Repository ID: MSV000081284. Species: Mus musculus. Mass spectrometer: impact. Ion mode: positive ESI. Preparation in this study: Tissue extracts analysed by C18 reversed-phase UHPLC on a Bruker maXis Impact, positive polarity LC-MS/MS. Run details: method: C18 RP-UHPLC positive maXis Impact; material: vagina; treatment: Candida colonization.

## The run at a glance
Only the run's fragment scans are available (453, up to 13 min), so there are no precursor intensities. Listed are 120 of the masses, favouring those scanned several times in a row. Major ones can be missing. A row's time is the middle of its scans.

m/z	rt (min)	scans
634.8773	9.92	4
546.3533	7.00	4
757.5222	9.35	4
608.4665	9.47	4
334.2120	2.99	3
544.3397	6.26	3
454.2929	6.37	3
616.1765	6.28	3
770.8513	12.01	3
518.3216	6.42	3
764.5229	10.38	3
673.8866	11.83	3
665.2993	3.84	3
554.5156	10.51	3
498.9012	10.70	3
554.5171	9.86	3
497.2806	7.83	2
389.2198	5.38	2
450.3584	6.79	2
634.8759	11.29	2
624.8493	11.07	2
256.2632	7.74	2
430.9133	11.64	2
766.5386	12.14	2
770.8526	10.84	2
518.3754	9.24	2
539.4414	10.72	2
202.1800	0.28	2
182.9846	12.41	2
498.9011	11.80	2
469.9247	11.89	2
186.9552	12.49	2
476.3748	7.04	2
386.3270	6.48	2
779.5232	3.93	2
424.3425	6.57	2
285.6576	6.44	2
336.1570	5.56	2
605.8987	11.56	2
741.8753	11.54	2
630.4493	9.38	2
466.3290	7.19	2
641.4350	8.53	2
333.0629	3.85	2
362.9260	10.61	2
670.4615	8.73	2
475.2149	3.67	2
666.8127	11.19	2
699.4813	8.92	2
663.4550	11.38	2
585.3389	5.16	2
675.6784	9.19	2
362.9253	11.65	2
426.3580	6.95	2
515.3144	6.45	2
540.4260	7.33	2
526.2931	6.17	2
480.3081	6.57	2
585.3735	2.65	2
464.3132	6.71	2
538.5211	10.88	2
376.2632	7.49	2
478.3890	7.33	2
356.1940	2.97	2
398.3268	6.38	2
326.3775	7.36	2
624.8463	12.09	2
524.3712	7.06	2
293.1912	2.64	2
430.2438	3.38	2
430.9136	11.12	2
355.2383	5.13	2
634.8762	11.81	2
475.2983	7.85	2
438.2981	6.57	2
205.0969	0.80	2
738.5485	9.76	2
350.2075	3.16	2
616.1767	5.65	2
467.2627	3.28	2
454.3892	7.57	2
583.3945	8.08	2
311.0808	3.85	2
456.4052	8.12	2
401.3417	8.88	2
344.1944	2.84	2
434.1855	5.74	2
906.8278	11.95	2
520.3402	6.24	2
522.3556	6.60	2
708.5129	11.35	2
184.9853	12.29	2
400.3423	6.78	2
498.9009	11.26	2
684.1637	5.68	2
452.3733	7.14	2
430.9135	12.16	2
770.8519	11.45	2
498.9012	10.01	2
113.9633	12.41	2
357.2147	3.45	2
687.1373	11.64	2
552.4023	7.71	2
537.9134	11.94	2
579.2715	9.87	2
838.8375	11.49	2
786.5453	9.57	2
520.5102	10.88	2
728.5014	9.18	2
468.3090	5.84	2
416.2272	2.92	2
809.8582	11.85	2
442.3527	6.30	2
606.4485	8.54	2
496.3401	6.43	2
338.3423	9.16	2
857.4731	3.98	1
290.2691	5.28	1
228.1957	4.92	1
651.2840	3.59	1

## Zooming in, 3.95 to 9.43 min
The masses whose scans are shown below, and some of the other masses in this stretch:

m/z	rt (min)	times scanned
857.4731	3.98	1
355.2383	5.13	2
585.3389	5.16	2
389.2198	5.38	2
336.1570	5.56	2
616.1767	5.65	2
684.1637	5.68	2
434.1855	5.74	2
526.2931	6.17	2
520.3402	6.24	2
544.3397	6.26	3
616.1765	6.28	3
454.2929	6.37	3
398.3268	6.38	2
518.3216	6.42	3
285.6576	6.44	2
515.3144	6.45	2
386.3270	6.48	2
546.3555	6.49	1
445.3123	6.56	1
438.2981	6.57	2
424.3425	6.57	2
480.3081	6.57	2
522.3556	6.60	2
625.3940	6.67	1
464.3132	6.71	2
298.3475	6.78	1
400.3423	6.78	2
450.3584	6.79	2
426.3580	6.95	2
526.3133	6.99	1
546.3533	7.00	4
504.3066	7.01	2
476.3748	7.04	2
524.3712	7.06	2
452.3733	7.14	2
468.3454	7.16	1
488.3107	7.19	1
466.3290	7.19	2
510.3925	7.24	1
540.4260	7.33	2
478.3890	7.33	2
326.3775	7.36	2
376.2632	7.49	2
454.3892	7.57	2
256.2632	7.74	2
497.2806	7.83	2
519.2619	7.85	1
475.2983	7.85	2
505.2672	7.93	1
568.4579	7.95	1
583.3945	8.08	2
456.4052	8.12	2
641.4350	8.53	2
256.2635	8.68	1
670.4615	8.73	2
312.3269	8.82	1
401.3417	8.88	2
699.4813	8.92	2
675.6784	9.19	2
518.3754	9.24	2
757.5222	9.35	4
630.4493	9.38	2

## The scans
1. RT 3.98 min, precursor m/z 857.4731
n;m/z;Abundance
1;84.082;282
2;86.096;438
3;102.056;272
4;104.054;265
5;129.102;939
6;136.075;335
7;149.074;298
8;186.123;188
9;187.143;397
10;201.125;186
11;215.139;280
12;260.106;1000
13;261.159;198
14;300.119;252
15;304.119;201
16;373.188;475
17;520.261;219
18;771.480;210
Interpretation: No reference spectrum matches. Formula: undetermined. By mass alone: 129.102 C6H13N2O+, 86.096 C5H12N+.

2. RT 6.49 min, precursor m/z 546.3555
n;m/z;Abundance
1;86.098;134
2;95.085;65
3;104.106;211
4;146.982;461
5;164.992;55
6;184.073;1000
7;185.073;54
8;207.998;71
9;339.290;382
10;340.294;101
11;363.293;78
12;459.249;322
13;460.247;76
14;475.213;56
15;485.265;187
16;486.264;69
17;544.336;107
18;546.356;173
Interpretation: C28H53NO7P+; most likely C28H52NO7P as [M+H]+. No structure assigned. (p = 0.95). Likely class: Glycerophospholipids.
Peak assignments:
95.085 C7H11+
104.106 C5H14NO+
184.073 C5H15NO4P+
339.290 C21H39O3+
459.249 C23H40O7P+ (loss of C5H13N)
460.247 C22H39NO7P+ (loss of C6H14)
546.356 precursor

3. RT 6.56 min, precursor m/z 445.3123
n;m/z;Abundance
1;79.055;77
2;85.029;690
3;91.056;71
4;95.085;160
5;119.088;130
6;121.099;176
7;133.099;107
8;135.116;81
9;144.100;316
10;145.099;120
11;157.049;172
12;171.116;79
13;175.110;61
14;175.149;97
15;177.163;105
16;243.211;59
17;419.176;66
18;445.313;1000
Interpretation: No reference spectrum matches. Formula: undetermined. By mass alone: 95.085 C7H11+, 85.029 C4H5O2+.

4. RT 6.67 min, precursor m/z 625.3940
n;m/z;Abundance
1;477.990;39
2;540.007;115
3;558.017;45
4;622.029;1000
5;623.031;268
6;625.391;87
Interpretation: Ion formula probably C34H57O10+. The call may need more than this one scan. Some main peaks are unassigned, so the spectrum may be mixed.

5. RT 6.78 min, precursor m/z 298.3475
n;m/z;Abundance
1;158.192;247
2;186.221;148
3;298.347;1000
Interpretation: Composition C20H44N+; not identified further.

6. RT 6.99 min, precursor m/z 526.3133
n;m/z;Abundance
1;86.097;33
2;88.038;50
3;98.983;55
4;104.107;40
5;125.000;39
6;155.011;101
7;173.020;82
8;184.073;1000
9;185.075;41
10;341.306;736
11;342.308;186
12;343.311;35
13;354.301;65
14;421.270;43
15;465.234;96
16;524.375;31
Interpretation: A weak lead: LPS 18:0, C24H48NO9P, [M+H]+. (p = 0.57).
Peak assignments:
88.038 C3H6NO2+
98.983 H4O4P+
155.011 C3H8O5P+
173.020 C3H10O6P+
184.073 C5H15NO4P+
341.306 C21H41O3+
354.301 C21H40NO3+
421.270 C21H42O6P+

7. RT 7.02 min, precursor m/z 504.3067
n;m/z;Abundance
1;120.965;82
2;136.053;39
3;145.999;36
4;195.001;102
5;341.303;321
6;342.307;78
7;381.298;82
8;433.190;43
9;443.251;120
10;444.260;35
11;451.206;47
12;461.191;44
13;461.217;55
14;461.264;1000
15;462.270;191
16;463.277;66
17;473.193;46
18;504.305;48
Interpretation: A weak lead: LPE 18:0, C23H48NO7P, [M+Na]+. This scan alone may not settle the call. (p = 0.64).
Peak assignments:
381.298 C21H42NaO4+
461.264 C21H43NaO7P+ (loss of C2H5N)
504.305 precursor

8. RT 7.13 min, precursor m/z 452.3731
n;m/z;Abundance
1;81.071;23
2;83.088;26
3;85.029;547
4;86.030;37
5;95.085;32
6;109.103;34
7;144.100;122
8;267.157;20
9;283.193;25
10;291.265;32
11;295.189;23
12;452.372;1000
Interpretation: Composition C27H50NO4+; not identified further. (p = 0.98). Likely class: Fatty Acyls. This scan alone may not settle the call.
Peak assignments:
85.029 C4H5O2+
95.085 C7H11+
295.189 C17H27O4+
452.372 precursor

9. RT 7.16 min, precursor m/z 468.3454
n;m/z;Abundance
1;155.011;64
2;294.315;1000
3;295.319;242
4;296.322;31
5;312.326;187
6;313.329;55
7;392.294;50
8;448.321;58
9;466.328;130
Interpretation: Probably LPE O-18:0, C23H50NO6P, as [M+H]+. (p = 0.89).
Peak assignments:
155.011 C3H8O5P+
294.315 C20H40N+
312.326 C20H42NO+

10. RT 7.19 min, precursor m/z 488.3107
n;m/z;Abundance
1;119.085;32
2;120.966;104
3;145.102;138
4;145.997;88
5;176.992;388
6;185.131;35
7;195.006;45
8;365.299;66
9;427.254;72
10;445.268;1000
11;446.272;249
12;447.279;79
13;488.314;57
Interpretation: Probably LPE O-18:1, C23H48NO6P, as [M+Na]+. (p = 0.71).
Peak assignments:
145.997 C2H6NNaO3P+
176.992 C3H7NaO5P+
445.268 C21H43NaO6P+ (loss of C2H5N)
488.314 precursor

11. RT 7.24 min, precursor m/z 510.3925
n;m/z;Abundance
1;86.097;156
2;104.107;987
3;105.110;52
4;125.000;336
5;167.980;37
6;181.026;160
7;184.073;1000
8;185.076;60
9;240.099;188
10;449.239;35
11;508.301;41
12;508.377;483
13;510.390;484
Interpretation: C26H57NO6P+; most likely C26H56NO6P as [M+H]+. No structure assigned. (p = 0.98). Likely class: Glycerophospholipids.
Peak assignments:
86.097 C5H12N+
104.107 C5H14NO+
125.000 C2H6O4P+
181.026 C5H10O5P+
184.073 C5H15NO4P+
240.099 C8H19NO5P+
510.390 precursor

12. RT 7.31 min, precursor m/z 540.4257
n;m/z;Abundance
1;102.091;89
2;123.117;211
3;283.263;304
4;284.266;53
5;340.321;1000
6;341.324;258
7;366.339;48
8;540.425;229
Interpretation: C31H58NO6+; most likely C31H57NO6 as [M+H]+. No structure assigned. (p = 0.81). Likely class: Fatty Acyls.
Structure candidates for C31H57NO6 [M+H]+, most likely first:
CCCCCCCCCCCCCCCC(=O)OCCN1C(C)(C)CC(OC(=O)CCC(=O)O)CC1(C)C (in silico), p=0.23
not listed, p=0.77
Peak assignments:
102.091 C5H12NO+
123.117 C9H15+
283.263 C18H35O2+
340.321 C21H42NO2+
540.425 precursor

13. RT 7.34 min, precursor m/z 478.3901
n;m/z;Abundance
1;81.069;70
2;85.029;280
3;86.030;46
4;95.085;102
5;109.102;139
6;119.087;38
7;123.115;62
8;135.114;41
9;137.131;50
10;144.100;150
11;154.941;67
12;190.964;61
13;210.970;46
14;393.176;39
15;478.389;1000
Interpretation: Ion formula probably C29H52NO4+. This scan alone may not settle the call.

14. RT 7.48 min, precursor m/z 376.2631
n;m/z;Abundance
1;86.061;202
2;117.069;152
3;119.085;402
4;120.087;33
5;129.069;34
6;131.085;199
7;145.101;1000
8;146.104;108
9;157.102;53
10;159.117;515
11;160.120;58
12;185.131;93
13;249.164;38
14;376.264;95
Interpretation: Ion formula probably C26H34NO+. (p = 0.58).
Peak assignments:
86.061 C4H8NO+
117.069 C9H9+
119.085 C9H11+
131.085 C10H11+
145.101 C11H13+
157.102 C12H13+
159.117 C12H15+
376.264 precursor

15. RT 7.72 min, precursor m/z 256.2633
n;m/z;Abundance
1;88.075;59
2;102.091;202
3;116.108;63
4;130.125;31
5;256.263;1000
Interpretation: C16H34NO+; most likely C16H33NO as [M+H]+. No structure assigned. This scan alone may not settle the call. (p = 0.84).
Peak assignments:
88.075 C4H10NO+
102.091 C5H12NO+
256.263 precursor

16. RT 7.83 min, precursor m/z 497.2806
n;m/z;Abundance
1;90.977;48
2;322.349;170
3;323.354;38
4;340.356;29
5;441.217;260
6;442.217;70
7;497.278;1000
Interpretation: Ion formula probably C24H41N4O5S+. This scan alone may not settle the call.

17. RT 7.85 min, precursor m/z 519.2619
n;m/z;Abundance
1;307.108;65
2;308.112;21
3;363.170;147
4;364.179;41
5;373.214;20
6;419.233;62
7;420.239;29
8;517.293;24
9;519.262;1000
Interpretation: Ion formula probably C32H36N2NaO3+. Another ion of the same compound would help confirm this. (p = 0.78).
Peak assignments:
307.108 C18H15N2O3+
363.170 C22H23N2O3+
373.214 C24H30NaO2+
519.262 precursor

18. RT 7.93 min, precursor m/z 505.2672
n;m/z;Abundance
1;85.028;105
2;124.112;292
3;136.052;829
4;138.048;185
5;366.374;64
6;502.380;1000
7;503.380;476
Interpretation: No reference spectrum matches. Formula: undetermined. By mass alone: 124.112 C8H14N+, 85.028 C4H5O2+.

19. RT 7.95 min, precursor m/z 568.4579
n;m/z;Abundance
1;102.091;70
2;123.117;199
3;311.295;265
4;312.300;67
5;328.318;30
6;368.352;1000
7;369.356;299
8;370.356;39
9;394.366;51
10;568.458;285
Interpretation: C33H62NO6+; most likely C33H61NO6 as [M+H]+. No structure assigned. (p = 0.85).
Structure candidates for C33H61NO6 [M+H]+, most likely first:
CCCCCCCCCCCCCCCCCC(=O)OCCN1C(C)(C)CC(OC(=O)CCC(=O)O)CC1(C)C (in silico), p=0.21
not listed, p=0.79
Peak assignments:
102.091 C5H12NO+
123.117 C9H15+
311.295 C20H39O2+
368.352 C23H46NO2+
394.366 C25H48NO2+
568.458 precursor

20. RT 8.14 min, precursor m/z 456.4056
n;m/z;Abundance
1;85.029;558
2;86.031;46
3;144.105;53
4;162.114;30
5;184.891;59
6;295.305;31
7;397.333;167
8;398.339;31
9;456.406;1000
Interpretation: Composition C27H54NO4+; not identified further. (p = 0.96). Likely class: Fatty Acyls. This scan alone may not settle the call.
Peak assignments:
85.029 C4H5O2+
456.406 precursor

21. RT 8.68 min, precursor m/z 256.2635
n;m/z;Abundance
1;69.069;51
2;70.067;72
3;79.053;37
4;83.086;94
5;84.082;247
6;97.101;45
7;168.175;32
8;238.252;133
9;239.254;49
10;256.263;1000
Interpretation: Composition C16H34NO+; not identified further. This scan alone may not settle the call.

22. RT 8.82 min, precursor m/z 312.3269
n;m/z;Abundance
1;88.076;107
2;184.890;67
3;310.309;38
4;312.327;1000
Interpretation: Composition C20H42NO+; not identified further. This scan alone may not settle the call. (p = 0.95).
Peak assignments:
88.076 C4H10NO+
312.327 precursor

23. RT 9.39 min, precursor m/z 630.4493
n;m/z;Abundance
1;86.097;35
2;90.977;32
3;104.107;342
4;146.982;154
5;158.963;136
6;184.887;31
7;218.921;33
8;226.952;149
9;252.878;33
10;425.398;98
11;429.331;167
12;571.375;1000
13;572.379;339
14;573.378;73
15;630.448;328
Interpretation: Probably LPC 24:0, C32H66NO7P, as [M+Na]+. (p = 0.78).
Peak assignments:
104.107 C5H14NO+
146.982 C2H5NaO4P+
425.398 C27H53O3+
571.375 C29H57NaO7P+ (loss of C3H9N)
630.448 precursor

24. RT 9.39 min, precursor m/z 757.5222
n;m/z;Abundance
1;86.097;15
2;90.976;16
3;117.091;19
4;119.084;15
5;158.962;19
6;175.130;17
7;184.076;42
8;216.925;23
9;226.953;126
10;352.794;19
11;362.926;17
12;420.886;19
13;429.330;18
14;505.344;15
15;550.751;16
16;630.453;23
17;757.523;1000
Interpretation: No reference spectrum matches. Formula: undetermined. By mass alone: 117.091 C6H13O2+, 86.097 C5H12N+.

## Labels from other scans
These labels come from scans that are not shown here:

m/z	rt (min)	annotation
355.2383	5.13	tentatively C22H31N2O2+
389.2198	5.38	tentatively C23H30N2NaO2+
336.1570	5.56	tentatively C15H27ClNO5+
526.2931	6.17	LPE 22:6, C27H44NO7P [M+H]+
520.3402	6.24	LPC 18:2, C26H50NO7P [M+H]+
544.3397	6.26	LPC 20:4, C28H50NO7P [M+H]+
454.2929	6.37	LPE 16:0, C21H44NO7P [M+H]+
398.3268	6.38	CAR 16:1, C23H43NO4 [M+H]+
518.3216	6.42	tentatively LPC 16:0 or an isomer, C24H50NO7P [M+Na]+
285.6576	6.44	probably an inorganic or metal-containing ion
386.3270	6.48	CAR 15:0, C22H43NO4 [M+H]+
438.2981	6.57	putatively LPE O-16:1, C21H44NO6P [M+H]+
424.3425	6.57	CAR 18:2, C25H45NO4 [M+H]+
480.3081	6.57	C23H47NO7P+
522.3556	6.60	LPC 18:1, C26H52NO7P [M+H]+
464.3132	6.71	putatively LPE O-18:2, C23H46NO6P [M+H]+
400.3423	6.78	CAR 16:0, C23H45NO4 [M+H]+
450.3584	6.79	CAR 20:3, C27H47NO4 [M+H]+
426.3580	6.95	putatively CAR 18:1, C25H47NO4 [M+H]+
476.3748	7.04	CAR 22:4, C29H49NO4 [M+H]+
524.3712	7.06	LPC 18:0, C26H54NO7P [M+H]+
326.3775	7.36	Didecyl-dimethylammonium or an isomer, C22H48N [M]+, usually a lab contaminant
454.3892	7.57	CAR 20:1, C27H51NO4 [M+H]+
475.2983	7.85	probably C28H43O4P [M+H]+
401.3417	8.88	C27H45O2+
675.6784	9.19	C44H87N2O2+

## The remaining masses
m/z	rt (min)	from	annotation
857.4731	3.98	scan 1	not assigned
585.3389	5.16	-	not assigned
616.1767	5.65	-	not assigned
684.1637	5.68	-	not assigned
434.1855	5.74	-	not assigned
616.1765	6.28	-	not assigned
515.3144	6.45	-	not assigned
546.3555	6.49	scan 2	probably C28H52NO7P [M+H]+
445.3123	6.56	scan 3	not assigned
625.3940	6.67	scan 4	tentatively C34H57O10+ (the spectrum may be mixed)
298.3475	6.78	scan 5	probably C20H44N+
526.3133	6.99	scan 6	tentatively LPS 18:0, C24H48NO9P [M+H]+
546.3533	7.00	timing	probably [M+Na]+ of the molecule that gives 524.3712 (LPC 18:0)
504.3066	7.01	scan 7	tentatively LPE 18:0, C23H48NO7P [M+Na]+
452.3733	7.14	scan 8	probably C27H50NO4+
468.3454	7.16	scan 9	likely LPE O-18:0, C23H50NO6P [M+H]+
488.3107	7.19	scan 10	likely LPE O-18:1, C23H48NO6P [M+Na]+
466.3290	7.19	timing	probably [M+H]+ of the molecule that gives 488.3107 (likely LPE O-18:1)
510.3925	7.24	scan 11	probably C26H56NO6P [M+H]+
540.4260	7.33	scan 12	probably C31H57NO6 [M+H]+
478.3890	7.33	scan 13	tentatively C29H52NO4+
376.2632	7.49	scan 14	tentatively C26H34NO+
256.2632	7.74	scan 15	probably C16H33NO [M+H]+
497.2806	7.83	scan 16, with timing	tentatively C24H41N4O5S+, though it may just be [M+Na]+ of the molecule that gives 475.2983 (C28H43O4P)
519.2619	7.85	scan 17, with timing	tentatively C32H36N2NaO3+, though it may just be [M+2Na-H]+ of the molecule that gives 475.2983 (C28H43O4P)
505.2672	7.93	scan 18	not assigned
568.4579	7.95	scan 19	probably C33H61NO6 [M+H]+
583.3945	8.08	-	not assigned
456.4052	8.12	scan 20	probably C27H54NO4+
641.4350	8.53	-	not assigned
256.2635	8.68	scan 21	probably C16H34NO+
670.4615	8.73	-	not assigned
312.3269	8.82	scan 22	probably C20H42NO+
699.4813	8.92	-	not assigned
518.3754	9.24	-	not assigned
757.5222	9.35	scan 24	not assigned
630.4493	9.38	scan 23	likely LPC 24:0, C32H66NO7P [M+Na]+

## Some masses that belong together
- At 7.06 min, 2 masses probably come from one molecule, LPC 18:0 (C26H54NO7P): 524.3712 [M+H]+ and 546.3533 [M+Na]+.
- At 7.19 min, 2 masses probably come from one molecule, likely LPE O-18:1 (C23H48NO6P): 488.3107 [M+Na]+ and 466.3290 [M+H]+.